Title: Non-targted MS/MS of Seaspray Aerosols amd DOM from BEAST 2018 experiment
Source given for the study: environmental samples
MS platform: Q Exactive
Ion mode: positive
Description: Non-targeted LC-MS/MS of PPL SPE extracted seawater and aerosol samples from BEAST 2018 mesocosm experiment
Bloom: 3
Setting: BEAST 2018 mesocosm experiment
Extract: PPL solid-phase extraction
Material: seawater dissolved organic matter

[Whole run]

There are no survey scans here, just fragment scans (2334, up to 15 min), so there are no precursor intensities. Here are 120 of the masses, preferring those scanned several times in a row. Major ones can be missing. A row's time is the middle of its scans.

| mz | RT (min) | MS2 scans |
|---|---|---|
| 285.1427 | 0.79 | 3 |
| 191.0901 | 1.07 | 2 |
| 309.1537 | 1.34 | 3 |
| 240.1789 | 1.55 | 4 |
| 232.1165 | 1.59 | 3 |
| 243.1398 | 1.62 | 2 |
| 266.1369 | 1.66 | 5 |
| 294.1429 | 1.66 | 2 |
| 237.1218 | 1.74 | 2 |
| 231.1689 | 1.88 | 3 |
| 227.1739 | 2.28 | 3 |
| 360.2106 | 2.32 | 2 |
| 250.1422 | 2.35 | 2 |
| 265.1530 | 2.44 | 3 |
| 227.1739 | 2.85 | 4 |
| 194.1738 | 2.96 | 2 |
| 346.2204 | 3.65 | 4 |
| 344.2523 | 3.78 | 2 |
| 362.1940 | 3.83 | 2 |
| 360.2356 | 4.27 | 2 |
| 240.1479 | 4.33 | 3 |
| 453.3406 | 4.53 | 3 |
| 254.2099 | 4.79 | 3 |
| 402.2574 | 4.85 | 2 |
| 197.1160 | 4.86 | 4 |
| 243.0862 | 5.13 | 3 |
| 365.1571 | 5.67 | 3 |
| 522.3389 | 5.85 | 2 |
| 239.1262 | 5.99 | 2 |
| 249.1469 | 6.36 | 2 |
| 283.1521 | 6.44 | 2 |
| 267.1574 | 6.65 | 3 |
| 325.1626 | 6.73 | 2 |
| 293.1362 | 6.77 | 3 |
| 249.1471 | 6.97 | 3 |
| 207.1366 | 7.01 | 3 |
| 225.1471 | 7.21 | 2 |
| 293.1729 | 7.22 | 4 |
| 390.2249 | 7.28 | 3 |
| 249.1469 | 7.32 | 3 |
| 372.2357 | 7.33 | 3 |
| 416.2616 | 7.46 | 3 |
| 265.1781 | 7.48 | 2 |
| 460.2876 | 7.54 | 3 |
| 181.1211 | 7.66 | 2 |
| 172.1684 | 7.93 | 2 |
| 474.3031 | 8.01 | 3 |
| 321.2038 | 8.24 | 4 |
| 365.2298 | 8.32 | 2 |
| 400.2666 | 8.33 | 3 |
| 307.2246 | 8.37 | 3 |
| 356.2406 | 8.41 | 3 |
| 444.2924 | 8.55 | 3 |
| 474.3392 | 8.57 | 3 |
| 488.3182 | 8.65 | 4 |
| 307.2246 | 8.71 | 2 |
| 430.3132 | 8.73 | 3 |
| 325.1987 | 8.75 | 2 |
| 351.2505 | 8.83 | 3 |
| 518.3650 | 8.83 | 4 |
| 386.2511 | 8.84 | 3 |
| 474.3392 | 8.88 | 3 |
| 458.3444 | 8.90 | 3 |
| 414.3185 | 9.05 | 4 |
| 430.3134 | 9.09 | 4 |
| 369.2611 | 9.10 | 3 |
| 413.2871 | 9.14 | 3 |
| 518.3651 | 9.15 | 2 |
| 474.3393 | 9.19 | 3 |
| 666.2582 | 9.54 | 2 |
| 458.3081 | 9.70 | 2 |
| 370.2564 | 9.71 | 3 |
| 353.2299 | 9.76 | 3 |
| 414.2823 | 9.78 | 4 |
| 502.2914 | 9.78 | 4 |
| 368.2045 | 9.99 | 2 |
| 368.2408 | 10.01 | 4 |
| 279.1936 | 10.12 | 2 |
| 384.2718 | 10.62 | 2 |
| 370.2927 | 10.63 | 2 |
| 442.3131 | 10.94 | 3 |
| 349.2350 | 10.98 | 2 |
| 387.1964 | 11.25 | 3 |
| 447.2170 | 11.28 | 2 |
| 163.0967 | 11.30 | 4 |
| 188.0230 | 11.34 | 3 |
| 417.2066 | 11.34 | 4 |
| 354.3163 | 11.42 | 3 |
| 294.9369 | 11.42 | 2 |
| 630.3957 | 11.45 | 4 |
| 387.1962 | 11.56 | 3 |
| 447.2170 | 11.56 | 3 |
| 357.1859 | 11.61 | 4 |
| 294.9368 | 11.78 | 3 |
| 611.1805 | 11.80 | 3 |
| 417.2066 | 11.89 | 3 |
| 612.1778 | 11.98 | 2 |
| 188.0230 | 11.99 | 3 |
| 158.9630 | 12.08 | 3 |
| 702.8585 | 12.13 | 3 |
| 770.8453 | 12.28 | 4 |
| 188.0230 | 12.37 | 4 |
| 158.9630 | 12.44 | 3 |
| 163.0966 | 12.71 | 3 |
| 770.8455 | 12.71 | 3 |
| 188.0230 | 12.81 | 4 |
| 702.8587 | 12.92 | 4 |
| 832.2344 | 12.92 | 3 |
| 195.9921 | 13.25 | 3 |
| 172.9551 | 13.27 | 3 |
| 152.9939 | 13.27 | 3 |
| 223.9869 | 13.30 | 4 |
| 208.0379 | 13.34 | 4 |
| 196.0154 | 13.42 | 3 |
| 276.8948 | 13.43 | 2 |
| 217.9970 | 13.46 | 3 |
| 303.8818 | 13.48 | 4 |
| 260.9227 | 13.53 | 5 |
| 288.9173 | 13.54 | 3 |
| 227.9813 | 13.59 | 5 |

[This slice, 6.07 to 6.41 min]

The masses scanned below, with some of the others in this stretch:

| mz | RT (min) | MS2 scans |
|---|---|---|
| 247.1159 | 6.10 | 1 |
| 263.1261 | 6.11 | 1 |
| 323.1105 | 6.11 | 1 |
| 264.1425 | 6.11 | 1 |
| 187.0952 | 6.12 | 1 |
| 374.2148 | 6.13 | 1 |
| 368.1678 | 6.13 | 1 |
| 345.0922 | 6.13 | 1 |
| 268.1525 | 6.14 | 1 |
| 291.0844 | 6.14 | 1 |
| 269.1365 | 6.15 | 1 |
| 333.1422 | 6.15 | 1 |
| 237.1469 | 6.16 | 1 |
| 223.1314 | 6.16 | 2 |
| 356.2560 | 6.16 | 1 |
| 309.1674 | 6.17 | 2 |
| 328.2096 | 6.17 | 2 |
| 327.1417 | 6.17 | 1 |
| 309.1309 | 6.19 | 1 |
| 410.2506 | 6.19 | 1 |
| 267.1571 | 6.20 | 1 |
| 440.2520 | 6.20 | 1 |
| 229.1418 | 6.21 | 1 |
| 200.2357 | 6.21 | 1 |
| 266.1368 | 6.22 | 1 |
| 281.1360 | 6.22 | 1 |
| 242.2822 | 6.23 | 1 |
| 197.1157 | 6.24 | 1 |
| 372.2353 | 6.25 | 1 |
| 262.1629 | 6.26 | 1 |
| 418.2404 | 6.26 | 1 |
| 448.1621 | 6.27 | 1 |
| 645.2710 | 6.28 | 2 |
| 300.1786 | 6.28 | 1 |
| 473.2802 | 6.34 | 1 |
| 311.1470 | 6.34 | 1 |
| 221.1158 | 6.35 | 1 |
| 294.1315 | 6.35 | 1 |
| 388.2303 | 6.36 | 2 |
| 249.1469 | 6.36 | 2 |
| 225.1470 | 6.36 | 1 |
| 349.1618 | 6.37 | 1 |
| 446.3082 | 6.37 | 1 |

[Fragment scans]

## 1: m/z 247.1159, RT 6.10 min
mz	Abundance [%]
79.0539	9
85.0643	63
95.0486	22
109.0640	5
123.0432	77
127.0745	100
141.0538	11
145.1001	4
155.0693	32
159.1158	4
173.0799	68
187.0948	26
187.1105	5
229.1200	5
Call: Likely formula C11H18O6 ([M+H]+, ion C11H19O6+). Confidence 0.92.
Possible structures for C11H18O6 [M+H]+ (probability):
- 0.08 dimethyl 4-acetyloxyheptanedioate, COC(=O)CCC(CCC(=O)OC)OC(C)=O
- 0.08 COC(=O)CCCC(CC(=O)OC)OC(C)=O (in silico)
- 0.04 trimethyl pentane-1,2,5-tricarboxylate, COC(=O)CCCC(CC(=O)OC)C(=O)OC
- 0.03 dimethyl (2S,4S)-2-acetyloxy-4-methylhexanedioate, COC(=O)CC(C)CC(OC(C)=O)C(=O)OC
- 0.03 COC(=O)C(CCCCOC(C)=O)C(=O)OC (in silico)
- 0.74 none of these
Peaks:
- 187.0948 C9H15O4+ (loss of C2H4O2)
- 173.0799 C8H13O4+ (loss of C3H6O2)
- 155.0693 C8H11O3+ (loss of C3H8O3)
- 141.0538 C7H9O3+
- 127.0745 C7H11O2+
- 123.0432 C7H7O2+
- 109.0640 C7H9O+
- 95.0486 C6H7O+
- 85.0643 C5H9O+
- 79.0539 C6H7+

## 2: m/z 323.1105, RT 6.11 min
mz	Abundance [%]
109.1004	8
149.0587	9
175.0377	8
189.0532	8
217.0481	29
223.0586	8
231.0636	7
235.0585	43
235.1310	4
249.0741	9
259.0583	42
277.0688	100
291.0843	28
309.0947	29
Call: Ion formula C16H19O7+; adduct and structure open. Confidence 1.00.
Peaks:
- 309.0947 C15H17O7+ (loss of CH2)
- 291.0843 C15H15O6+ (loss of CH4O)
- 277.0688 C14H13O6+ (loss of C2H6O)
- 259.0583 C14H11O5+
- 249.0741 C13H13O5+ (loss of C3H6O2)
- 235.1310 C14H19O3+ (loss of C2O4)
- 235.0585 C12H11O5+ (loss of C4H8O2)
- 231.0636 C13H11O4+ (loss of C3H8O3)
- 223.0586 C11H11O5+
- 217.0481 C12H9O4+
- 189.0532 C11H9O3+
- 175.0377 C10H7O3+
- 149.0587 C9H9O2+
- 109.1004 C8H13+

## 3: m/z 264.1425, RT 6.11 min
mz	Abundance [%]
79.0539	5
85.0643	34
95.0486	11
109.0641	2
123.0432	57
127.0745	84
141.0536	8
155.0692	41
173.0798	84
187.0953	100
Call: Comes out with scan 1, and the two masses fit one molecule, C11H18O6, as [M+H]+ there and [M+NH4]+ here. That would make the ion C11H22NO6+.
Peaks:
- 187.0953 C9H15O4+ (loss of C2H7NO2)
- 173.0798 C8H13O4+ (loss of C3H9NO2)
- 155.0692 C8H11O3+
- 141.0536 C7H9O3+
- 127.0745 C7H11O2+
- 123.0432 C7H7O2+
- 95.0486 C6H7O+
- 85.0643 C5H9O+
- 79.0539 C6H7+

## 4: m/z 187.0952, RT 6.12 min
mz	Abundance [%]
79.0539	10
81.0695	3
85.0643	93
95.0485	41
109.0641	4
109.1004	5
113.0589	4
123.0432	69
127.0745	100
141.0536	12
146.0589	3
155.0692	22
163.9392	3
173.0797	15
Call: Ion formula C9H15O4+; adduct and structure open. Confidence 1.00.
Peaks:
- 173.0797 C8H13O4+ (loss of CH2)
- 155.0692 C8H11O3+ (loss of CH4O)
- 141.0536 C7H9O3+ (loss of C2H6O)
- 127.0745 C7H11O2+ (loss of C2H4O2)
- 123.0432 C7H7O2+
- 113.0589 C6H9O2+ (loss of C3H6O2)
- 109.1004 C8H13+ (loss of CH2O4)
- 95.0485 C6H7O+ (loss of C3H8O3)
- 85.0643 C5H9O+
- 79.0539 C6H7+

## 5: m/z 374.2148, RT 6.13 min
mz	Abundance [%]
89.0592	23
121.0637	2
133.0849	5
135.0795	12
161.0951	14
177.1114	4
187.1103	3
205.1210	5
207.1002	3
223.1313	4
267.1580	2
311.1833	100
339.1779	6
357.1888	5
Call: Likely formula C18H28O7 ([M+NH4]+, ion C18H32NO7+). Confidence 0.98.
Peaks:
- 357.1888 C18H29O7+ (loss of NH3)
- 339.1779 C18H27O6+ (loss of H2O + NH3)
- 311.1833 C17H27O5+ (loss of CH5NO2)
- 223.1313 C13H19O3+
- 205.1210 C13H17O2+
- 177.1114 C8H17O4+
- 161.0951 C11H13O+
- 135.0795 C9H11O+
- 133.0849 C6H13O3+
- 89.0592 C4H9O2+

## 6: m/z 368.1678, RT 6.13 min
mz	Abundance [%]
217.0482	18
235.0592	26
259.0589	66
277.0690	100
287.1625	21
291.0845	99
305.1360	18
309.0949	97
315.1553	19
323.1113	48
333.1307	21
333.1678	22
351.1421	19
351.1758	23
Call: Ion formula C18H26NO7+; adduct and structure open. Another ion of the same compound would help confirm this. Confidence 0.94.
Peaks:
- 351.1421 C18H23O7+ (loss of NH3)
- 333.1307 C18H21O6+ (loss of H2O + NH3)
- 323.1113 C16H19O7+ (loss of C2H7N)
- 309.0949 C15H17O7+ (loss of C3H9N)
- 305.1360 C17H21O5+ (loss of CH5NO2)
- 291.0845 C15H15O6+
- 235.0592 C12H11O5+

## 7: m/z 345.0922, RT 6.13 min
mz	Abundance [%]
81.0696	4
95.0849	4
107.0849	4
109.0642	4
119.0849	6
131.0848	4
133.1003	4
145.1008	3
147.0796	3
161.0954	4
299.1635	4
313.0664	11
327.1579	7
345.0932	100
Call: Ion formula probably C16H18NaO7+. Confidence 0.57.
Peaks:
- 345.0932 C16H18NaO7+ precursor
- 313.0664 C15H14NaO6+ (loss of CH4O)
- 161.0954 C11H13O+
- 147.0796 C10H11O+
- 145.1008 C11H13+
- 133.1003 C10H13+
- 131.0848 C10H11+
- 119.0849 C9H11+
- 109.0642 C7H9O+
- 107.0849 C8H11+
- 95.0849 C7H11+
- 81.0696 C6H9+

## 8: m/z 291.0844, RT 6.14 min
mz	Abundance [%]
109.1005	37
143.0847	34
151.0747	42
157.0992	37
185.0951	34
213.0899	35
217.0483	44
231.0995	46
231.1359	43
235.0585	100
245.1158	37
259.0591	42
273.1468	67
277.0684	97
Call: Likely formula C15H14O6 ([M+H]+, ion C15H15O6+). Confidence 0.82.
Peaks:
- 277.0684 C14H13O6+ (loss of CH2)
- 259.0591 C14H11O5+ (loss of CH4O)
- 235.0585 C12H11O5+ (loss of C3H4O)
- 217.0483 C12H9O4+ (loss of C3H6O2)
- 213.0899 C14H13O2+ (loss of CH2O4)
- 185.0951 C13H13O+
- 151.0747 C9H11O2+
- 143.0847 C11H11+

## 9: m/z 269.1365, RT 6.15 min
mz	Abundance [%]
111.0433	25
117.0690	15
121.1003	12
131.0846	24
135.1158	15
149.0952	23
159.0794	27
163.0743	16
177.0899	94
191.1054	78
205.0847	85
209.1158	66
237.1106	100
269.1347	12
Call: Likely formula C14H20O5 ([M+H]+, ion C14H21O5+). Confidence 0.98.
Peaks:
- 269.1347 C14H21O5+ precursor
- 237.1106 C13H17O4+ (loss of CH4O)
- 209.1158 C12H17O3+ (loss of C2H4O2)
- 205.0847 C12H13O3+
- 191.1054 C12H15O2+ (loss of C2H6O3)
- 177.0899 C11H13O2+ (loss of C3H8O3)
- 163.0743 C10H11O2+
- 159.0794 C11H11O+
- 149.0952 C10H13O+
- 135.1158 C10H15+
- 131.0846 C10H11+
- 121.1003 C9H13+
- 117.0690 C9H9+
- 111.0433 C6H7O2+

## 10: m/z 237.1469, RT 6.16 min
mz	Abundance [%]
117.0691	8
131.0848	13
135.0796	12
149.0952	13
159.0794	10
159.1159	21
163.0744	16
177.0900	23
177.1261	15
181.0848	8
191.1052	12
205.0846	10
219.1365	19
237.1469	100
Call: Likely formula C14H20O3 ([M+H]+, ion C14H21O3+). Confidence 0.72.
Peaks:
- 237.1469 C14H21O3+ precursor
- 219.1365 C14H19O2+ (loss of H2O)
- 191.1052 C12H15O2+ (loss of C2H6O)
- 181.0848 C10H13O3+ (loss of C4H8)
- 177.1261 C12H17O+ (loss of C2H4O2)
- 177.0900 C11H13O2+ (loss of C3H8O)
- 163.0744 C10H11O2+ (loss of C4H10O)
- 159.1159 C12H15+ (loss of C2H6O3)
- 159.0794 C11H11O+
- 149.0952 C10H13O+ (loss of C4H8O2)
- 135.0796 C9H11O+
- 131.0848 C10H11+
- 117.0691 C9H9+

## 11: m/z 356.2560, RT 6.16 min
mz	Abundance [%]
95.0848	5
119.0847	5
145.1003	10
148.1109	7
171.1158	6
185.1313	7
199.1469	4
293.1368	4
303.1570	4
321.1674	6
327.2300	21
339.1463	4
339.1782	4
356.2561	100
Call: Ion formula C23H34NO2+; adduct and structure open. Confidence 1.00.
Peaks:
- 356.2561 C23H34NO2+ precursor
- 327.2300 C22H31O2+ (loss of CH3N)
- 199.1469 C15H19+
- 185.1313 C14H17+
- 171.1158 C13H15+
- 148.1109 C10H14N+
- 145.1003 C11H13+
- 119.0847 C9H11+
- 95.0848 C7H11+

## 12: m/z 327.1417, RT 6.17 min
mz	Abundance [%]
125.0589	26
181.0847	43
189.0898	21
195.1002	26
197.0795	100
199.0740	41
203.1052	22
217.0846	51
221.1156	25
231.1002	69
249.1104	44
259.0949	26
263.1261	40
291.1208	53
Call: Likely formula C16H22O7 ([M+H]+, ion C16H23O7+). Confidence 0.97.
Possible structures for C16H22O7 [M+H]+ (probability):
- 0.13 COC1=C(OC)C(=O)C(CCC(C)(O)CCC(=O)O)=C(C)C1=O (in silico)
- 0.04 Boletunone A, COCC1=CCC2(C)C(O)C3C(C)COC(=O)C3OC2(O)C1=O
- 0.83 none of these
Peaks:
- 291.1208 C16H19O5+ (loss of 2 H2O)
- 263.1261 C15H19O4+ (loss of CH2O2 + H2O)
- 259.0949 C15H15O4+
- 249.1104 C14H17O4+ (loss of C2H6O3)
- 231.1002 C14H15O3+
- 221.1156 C13H17O3+
- 217.0846 C13H13O3+
- 203.1052 C13H15O2+
- 199.0740 C13H11O2+
- 197.0795 C10H13O4+
- 195.1002 C11H15O3+
- 189.0898 C12H13O2+
- 181.0847 C10H13O3+
- 125.0589 C7H9O2+

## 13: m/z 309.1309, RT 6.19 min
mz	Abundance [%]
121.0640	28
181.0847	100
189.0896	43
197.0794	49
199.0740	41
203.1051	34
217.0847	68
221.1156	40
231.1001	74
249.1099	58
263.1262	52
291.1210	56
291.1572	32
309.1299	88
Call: Elutes with scan 12, and the two masses fit one molecule, C16H22O7, as [M+H]+ there and [M+H-H2O]+ here. That would make the ion C16H21O6+.
Peaks:
- 309.1299 C16H21O6+ precursor
- 291.1210 C16H19O5+ (loss of H2O)
- 263.1262 C15H19O4+ (loss of CH2O2)
- 249.1099 C14H17O4+ (loss of C2H4O2)
- 231.1001 C14H15O3+ (loss of C2H6O3)
- 221.1156 C13H17O3+ (loss of C3H4O3)
- 217.0847 C13H13O3+ (loss of C3H8O3)
- 203.1051 C13H15O2+
- 199.0740 C13H11O2+
- 197.0794 C10H13O4+
- 189.0896 C12H13O2+
- 181.0847 C10H13O3+
- 121.0640 C8H9O+

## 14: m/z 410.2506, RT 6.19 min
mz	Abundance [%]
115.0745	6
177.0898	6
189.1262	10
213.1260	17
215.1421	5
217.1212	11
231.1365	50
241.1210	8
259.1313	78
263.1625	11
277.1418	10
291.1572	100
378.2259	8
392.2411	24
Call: Ion formula C22H36NO6+; adduct and structure open. Confidence 0.98. Class: Prenol lipids.
Peaks:
- 392.2411 C22H34NO5+ (loss of H2O)
- 378.2259 C21H32NO5+ (loss of CH4O)
- 291.1572 C17H23O4+
- 277.1418 C16H21O4+
- 263.1625 C16H23O3+
- 231.1365 C15H19O2+
- 217.1212 C14H17O2+
- 215.1421 C15H19O+
- 213.1260 C15H17O+
- 189.1262 C13H17O+
- 177.0898 C11H13O2+
- 115.0745 C6H11O2+

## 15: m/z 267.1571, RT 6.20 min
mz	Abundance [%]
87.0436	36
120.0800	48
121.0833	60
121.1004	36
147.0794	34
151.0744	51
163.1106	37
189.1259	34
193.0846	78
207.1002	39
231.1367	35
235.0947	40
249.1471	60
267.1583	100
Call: Neutral losses: H2O to 249.1471, 2 H2O to 231.1367, C6H10O4 to 121.1004. By mass alone: 163.1106 C11H15O+, 151.0744 C9H11O2+, 121.1004 C9H13+, 120.0800 C8H10N+, 87.0436 C4H7O2+. Commonly read as 120.0800 (phenylalanine immonium), though other structures fit.

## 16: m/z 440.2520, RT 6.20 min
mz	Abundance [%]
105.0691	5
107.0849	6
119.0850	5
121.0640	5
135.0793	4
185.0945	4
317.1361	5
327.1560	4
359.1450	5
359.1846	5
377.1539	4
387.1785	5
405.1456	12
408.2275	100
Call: Tentative formulas, best first: C23H39NO5P+ 0.12. By mass alone: 119.0850 C9H11+, 107.0849 C8H11+, 105.0691 C8H9+.

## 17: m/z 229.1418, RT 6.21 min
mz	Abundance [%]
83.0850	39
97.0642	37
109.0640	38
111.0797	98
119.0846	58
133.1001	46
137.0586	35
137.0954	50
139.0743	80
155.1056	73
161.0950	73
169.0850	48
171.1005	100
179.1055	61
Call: Ion formula C12H21O4+; adduct and structure open. Confidence 1.00.
Peaks:
- 179.1055 C11H15O2+
- 171.1005 C9H15O3+ (loss of C3H6O)
- 169.0850 C9H13O3+ (loss of C3H8O)
- 161.0950 C11H13O+
- 155.1056 C9H15O2+ (loss of C3H6O2)
- 139.0743 C8H11O2+ (loss of C4H10O2)
- 137.0954 C9H13O+ (loss of C3H8O3)
- 133.1001 C10H13+
- 119.0846 C9H11+
- 111.0797 C7H11O+
- 109.0640 C7H9O+
- 97.0642 C6H9O+
- 83.0850 C6H11+

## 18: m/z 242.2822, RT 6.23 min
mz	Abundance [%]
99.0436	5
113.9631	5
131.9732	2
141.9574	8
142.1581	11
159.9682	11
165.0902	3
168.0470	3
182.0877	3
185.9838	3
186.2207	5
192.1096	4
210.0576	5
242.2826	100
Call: Neutral losses: C4H8 to 186.2207. By mass alone: 142.1581 C9H20N+.

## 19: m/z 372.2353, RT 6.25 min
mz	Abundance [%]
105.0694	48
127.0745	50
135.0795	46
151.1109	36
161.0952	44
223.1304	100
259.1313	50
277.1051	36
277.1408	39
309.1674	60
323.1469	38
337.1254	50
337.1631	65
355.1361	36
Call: Ion formula probably C19H34NO6+. Confidence 0.54.
Peaks:
- 309.1674 C17H25O5+
- 277.1408 C16H21O4+
- 259.1313 C16H19O3+
- 161.0952 C11H13O+
- 151.1109 C10H15O+
- 135.0795 C9H11O+
- 127.0745 C7H11O2+
- 105.0694 C8H9+

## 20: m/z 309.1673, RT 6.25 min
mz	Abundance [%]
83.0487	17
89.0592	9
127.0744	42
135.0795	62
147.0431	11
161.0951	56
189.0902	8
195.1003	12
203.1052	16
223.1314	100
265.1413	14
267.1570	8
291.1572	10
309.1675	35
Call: Ion formula probably C17H25O5+. Confidence 0.84.
Peaks:
- 309.1675 C17H25O5+ precursor
- 291.1572 C17H23O4+ (loss of H2O)
- 267.1570 C15H23O4+ (loss of C2H2O)
- 265.1413 C15H21O4+ (loss of C2H4O)
- 223.1314 C13H19O3+ (loss of C4H6O2)
- 203.1052 C13H15O2+
- 195.1003 C11H15O3+
- 189.0902 C12H13O2+
- 161.0951 C11H13O+
- 147.0431 C9H7O2+
- 135.0795 C9H11O+
- 127.0744 C7H11O2+
- 83.0487 C5H7O+

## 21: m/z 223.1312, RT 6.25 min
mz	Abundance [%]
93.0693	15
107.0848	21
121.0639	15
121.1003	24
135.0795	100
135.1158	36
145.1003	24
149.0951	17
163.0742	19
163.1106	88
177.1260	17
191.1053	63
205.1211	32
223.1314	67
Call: Ion formula C13H19O3+; adduct and structure open. Confidence 1.00.
Peaks:
- 223.1314 C13H19O3+ precursor
- 205.1211 C13H17O2+ (loss of H2O)
- 191.1053 C12H15O2+ (loss of CH4O)
- 177.1260 C12H17O+ (loss of CH2O2)
- 163.1106 C11H15O+ (loss of C2H4O2)
- 163.0742 C10H11O2+ (loss of C3H8O)
- 149.0951 C10H13O+ (loss of C3H6O2)
- 145.1003 C11H13+ (loss of C2H6O3)
- 135.1158 C10H15+ (loss of C3H4O3)
- 135.0795 C9H11O+ (loss of C4H8O2)
- 121.1003 C9H13+
- 121.0639 C8H9O+
- 107.0848 C8H11+
- 93.0693 C7H9+

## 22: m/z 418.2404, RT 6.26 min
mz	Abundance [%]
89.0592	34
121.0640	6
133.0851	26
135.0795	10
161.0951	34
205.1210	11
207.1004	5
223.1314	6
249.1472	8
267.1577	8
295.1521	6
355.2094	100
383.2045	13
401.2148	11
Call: Likely formula C20H32O8 ([M+NH4]+, ion C20H36NO8+). Confidence 0.98.
Peaks:
- 401.2148 C20H33O8+ (loss of NH3)
- 383.2045 C20H31O7+ (loss of H2O + NH3)
- 355.2094 C19H31O6+ (loss of CH5NO2)
- 267.1577 C15H23O4+
- 223.1314 C13H19O3+
- 207.1004 C12H15O3+
- 205.1210 C13H17O2+
- 161.0951 C11H13O+
- 135.0795 C9H11O+
- 133.0851 C6H13O3+
- 121.0640 C8H9O+
- 89.0592 C4H9O2+

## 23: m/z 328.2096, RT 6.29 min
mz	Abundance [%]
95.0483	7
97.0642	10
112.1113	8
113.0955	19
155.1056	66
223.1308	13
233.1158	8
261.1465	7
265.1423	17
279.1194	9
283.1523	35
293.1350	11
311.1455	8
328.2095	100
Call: Likely formula C17H26O5 ([M+NH4]+, ion C17H30NO5+). Confidence 0.77.
Peaks:
- 328.2095 C17H30NO5+ precursor
- 283.1523 C15H23O5+ (loss of C2H7N)
- 265.1423 C15H21O4+
- 261.1465 C16H21O3+
- 233.1158 C14H17O3+
- 223.1308 C13H19O3+
- 155.1056 C9H15O2+
- 113.0955 C7H13O+
- 97.0642 C6H9O+
- 95.0483 C6H7O+

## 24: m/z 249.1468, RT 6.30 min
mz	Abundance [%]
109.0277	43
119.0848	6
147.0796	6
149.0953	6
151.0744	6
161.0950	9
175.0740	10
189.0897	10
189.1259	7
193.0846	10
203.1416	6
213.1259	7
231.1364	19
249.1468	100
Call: Likely formula C15H20O3 ([M+H]+, ion C15H21O3+). Confidence 0.83.
Peaks:
- 249.1468 C15H21O3+ precursor
- 231.1364 C15H19O2+ (loss of H2O)
- 213.1259 C15H17O+ (loss of 2 H2O)
- 203.1416 C14H19O+ (loss of CH2O2)
- 193.0846 C11H13O3+ (loss of C4H8)
- 189.1259 C13H17O+ (loss of C2H4O2)
- 189.0897 C12H13O2+ (loss of C3H8O)
- 175.0740 C11H11O2+ (loss of C4H10O)
- 161.0950 C11H13O+ (loss of C4H8O2)
- 151.0744 C9H11O2+ (loss of C6H10O)
- 149.0953 C10H13O+
- 147.0796 C10H11O+
- 119.0848 C9H11+
- 109.0277 C6H5O2+

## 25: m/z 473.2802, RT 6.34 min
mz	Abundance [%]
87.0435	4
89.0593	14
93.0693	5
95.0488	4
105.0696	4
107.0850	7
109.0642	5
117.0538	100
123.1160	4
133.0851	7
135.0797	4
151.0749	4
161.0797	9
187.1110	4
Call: By mass alone: 161.0797 C7H13O4+, 133.0851 C6H13O3+, 117.0538 C5H9O3+, 107.0850 C8H11+, 89.0593 C4H9O2+.

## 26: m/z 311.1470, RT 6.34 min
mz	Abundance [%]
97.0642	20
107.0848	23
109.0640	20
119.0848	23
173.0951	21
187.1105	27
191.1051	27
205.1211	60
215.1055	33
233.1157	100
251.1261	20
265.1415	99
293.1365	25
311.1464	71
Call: Likely formula C16H22O6 ([M+H]+, ion C16H23O6+). Confidence 0.97.
Peaks:
- 311.1464 C16H23O6+ precursor
- 293.1365 C16H21O5+ (loss of H2O)
- 265.1415 C15H21O4+ (loss of CH2O2)
- 251.1261 C14H19O4+ (loss of C2H4O2)
- 233.1157 C14H17O3+ (loss of C2H6O3)
- 215.1055 C14H15O2+
- 205.1211 C13H17O2+
- 191.1051 C12H15O2+
- 187.1105 C13H15O+
- 173.0951 C12H13O+
- 119.0848 C9H11+
- 109.0640 C7H9O+
- 107.0848 C8H11+
- 97.0642 C6H9O+

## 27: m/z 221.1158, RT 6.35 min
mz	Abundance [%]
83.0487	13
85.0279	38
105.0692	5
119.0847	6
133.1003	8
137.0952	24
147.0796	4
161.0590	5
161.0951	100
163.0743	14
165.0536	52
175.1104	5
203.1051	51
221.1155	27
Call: Ion formula C13H17O3+; adduct and structure open. Confidence 1.00.
Peaks:
- 221.1155 C13H17O3+ precursor
- 203.1051 C13H15O2+ (loss of H2O)
- 175.1104 C12H15O+ (loss of CH2O2)
- 165.0536 C9H9O3+ (loss of C4H8)
- 163.0743 C10H11O2+ (loss of C3H6O)
- 161.0951 C11H13O+ (loss of C2H4O2)
- 161.0590 C10H9O2+ (loss of C3H8O)
- 147.0796 C10H11O+ (loss of C3H6O2)
- 137.0952 C9H13O+ (loss of C4H4O2)
- 133.1003 C10H13+ (loss of C3H4O3)
- 119.0847 C9H11+
- 105.0692 C8H9+
- 85.0279 C4H5O2+
- 83.0487 C5H7O+

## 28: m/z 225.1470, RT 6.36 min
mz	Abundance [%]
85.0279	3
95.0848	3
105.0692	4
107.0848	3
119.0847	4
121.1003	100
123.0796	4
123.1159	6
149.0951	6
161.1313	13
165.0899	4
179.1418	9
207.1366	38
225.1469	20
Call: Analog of 2-Methyl-3-methoxy-4-phenylbutyric acid (COC(Cc1ccccc1)C(C)C(=O)O); mass difference +16.0313, +CH4. (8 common, 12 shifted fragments) So [M+H]+ of C13H20O3. The formula is firmer than the structure.
Peaks:
- 225.1469 C13H21O3+ precursor
- 207.1366 C13H19O2+ (loss of H2O)
- 179.1418 C12H19O+ (loss of CH2O2)
- 165.0899 C10H13O2+ (loss of C3H8O)
- 161.1313 C12H17+ (loss of CH2O2 + H2O)
- 149.0951 C10H13O+ (loss of C3H8O2)
- 123.1159 C9H15+
- 123.0796 C8H11O+
- 121.1003 C9H13+
- 119.0847 C9H11+
- 107.0848 C8H11+
- 105.0692 C8H9+
- 95.0848 C7H11+

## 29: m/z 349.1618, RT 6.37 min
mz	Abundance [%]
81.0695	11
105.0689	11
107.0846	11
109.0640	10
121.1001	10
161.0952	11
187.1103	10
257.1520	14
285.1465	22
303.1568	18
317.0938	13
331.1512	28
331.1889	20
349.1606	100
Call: Likely formula C19H24O6 ([M+H]+, ion C19H25O6+). Confidence 0.84.
Peaks:
- 349.1606 C19H25O6+ precursor
- 331.1512 C19H23O5+ (loss of H2O)
- 303.1568 C18H23O4+ (loss of CH2O2)
- 285.1465 C18H21O3+ (loss of CH2O2 + H2O)
- 257.1520 C17H21O2+ (loss of C2H4O4)
- 187.1103 C13H15O+
- 161.0952 C11H13O+
- 121.1001 C9H13+
- 109.0640 C7H9O+
- 107.0846 C8H11+
- 105.0689 C8H9+
- 81.0695 C6H9+

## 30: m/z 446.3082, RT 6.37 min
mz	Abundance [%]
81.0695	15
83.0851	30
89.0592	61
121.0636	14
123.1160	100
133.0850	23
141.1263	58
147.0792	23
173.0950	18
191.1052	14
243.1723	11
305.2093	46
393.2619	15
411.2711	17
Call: Likely formula C23H40O7 ([M+NH4]+, ion C23H44NO7+). Confidence 0.99.
Peaks:
- 411.2711 C23H39O6+ (loss of H2O + NH3)
- 393.2619 C23H37O5+ (loss of 2 H2O + NH3)
- 243.1723 C17H23O+
- 191.1052 C12H15O2+
- 173.0950 C12H13O+
- 147.0792 C10H11O+
- 141.1263 C9H17O+
- 133.0850 C6H13O3+
- 123.1160 C9H15+
- 121.0636 C8H9O+
- 89.0592 C4H9O2+
- 83.0851 C6H11+
- 81.0695 C6H9+

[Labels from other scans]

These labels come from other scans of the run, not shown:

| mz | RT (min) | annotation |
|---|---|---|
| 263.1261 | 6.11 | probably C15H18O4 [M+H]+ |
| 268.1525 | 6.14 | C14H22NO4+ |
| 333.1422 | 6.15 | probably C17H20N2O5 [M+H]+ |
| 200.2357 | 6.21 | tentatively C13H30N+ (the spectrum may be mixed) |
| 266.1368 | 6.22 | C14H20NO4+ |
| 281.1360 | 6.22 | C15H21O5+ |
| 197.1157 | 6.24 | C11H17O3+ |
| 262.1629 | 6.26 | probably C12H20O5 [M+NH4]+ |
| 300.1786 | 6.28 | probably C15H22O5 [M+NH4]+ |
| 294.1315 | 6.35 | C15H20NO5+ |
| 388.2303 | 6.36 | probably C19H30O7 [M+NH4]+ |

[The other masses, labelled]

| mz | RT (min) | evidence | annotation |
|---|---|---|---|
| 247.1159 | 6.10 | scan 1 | probably C11H18O6 [M+H]+ |
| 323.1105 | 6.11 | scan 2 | C16H19O7+ |
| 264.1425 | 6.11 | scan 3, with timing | probably [M+NH4]+ of the molecule that gives 247.1159 (C11H18O6) |
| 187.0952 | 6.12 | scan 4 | C9H15O4+ |
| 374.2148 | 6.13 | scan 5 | probably C18H28O7 [M+NH4]+ |
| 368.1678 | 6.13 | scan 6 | probably C18H26NO7+ |
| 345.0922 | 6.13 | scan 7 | tentatively C16H18NaO7+ |
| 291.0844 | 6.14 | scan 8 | probably C15H14O6 [M+H]+ |
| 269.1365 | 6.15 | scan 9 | probably C14H20O5 [M+H]+ |
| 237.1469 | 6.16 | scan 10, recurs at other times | probably C14H20O3 [M+H]+ (perhaps background, or a peak's tail) |
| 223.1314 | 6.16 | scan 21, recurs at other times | C13H19O3+ (perhaps background, or a peak's tail) |
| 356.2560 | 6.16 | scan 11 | C23H34NO2+ |
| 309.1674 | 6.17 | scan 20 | tentatively C17H25O5+ |
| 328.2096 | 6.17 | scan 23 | probably C17H26O5 [M+NH4]+, in a PEG-type series, so probably a contaminant |
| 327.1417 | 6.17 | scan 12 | probably C16H22O7 [M+H]+ |
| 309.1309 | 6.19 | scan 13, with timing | probably [M+H-H2O]+ of the molecule that gives 327.1417 (C16H22O7) |
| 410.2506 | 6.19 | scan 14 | C22H36NO6+ |
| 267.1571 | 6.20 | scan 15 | not assigned |
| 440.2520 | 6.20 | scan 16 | not assigned |
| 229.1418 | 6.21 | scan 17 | C12H21O4+ |
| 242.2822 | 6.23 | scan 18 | not assigned |
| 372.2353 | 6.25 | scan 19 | tentatively C19H34NO6+, in a PEG-type series, so probably a contaminant |
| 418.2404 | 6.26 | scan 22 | probably C20H32O8 [M+NH4]+ |
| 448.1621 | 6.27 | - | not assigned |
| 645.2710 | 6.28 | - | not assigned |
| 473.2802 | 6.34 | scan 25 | not assigned |
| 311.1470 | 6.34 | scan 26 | probably C16H22O6 [M+H]+ |
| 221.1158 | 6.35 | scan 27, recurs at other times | C13H17O3+ (perhaps background, or a peak's tail) |
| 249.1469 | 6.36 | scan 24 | probably C15H20O3 [M+H]+ |
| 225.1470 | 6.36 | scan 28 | probably C13H20O3 [M+H]+ |
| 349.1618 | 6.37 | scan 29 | probably C19H24O6 [M+H]+ |
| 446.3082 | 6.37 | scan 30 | probably C23H40O7 [M+NH4]+ |

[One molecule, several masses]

- At 6.10 min, 2 masses probably come from one molecule, C11H18O6: 247.1159 [M+H]+ and 264.1425 [M+NH4]+.
- At 6.17 min, 2 masses probably come from one molecule, C16H22O7: 327.1417 [M+H]+ and 309.1309 [M+H-H2O]+.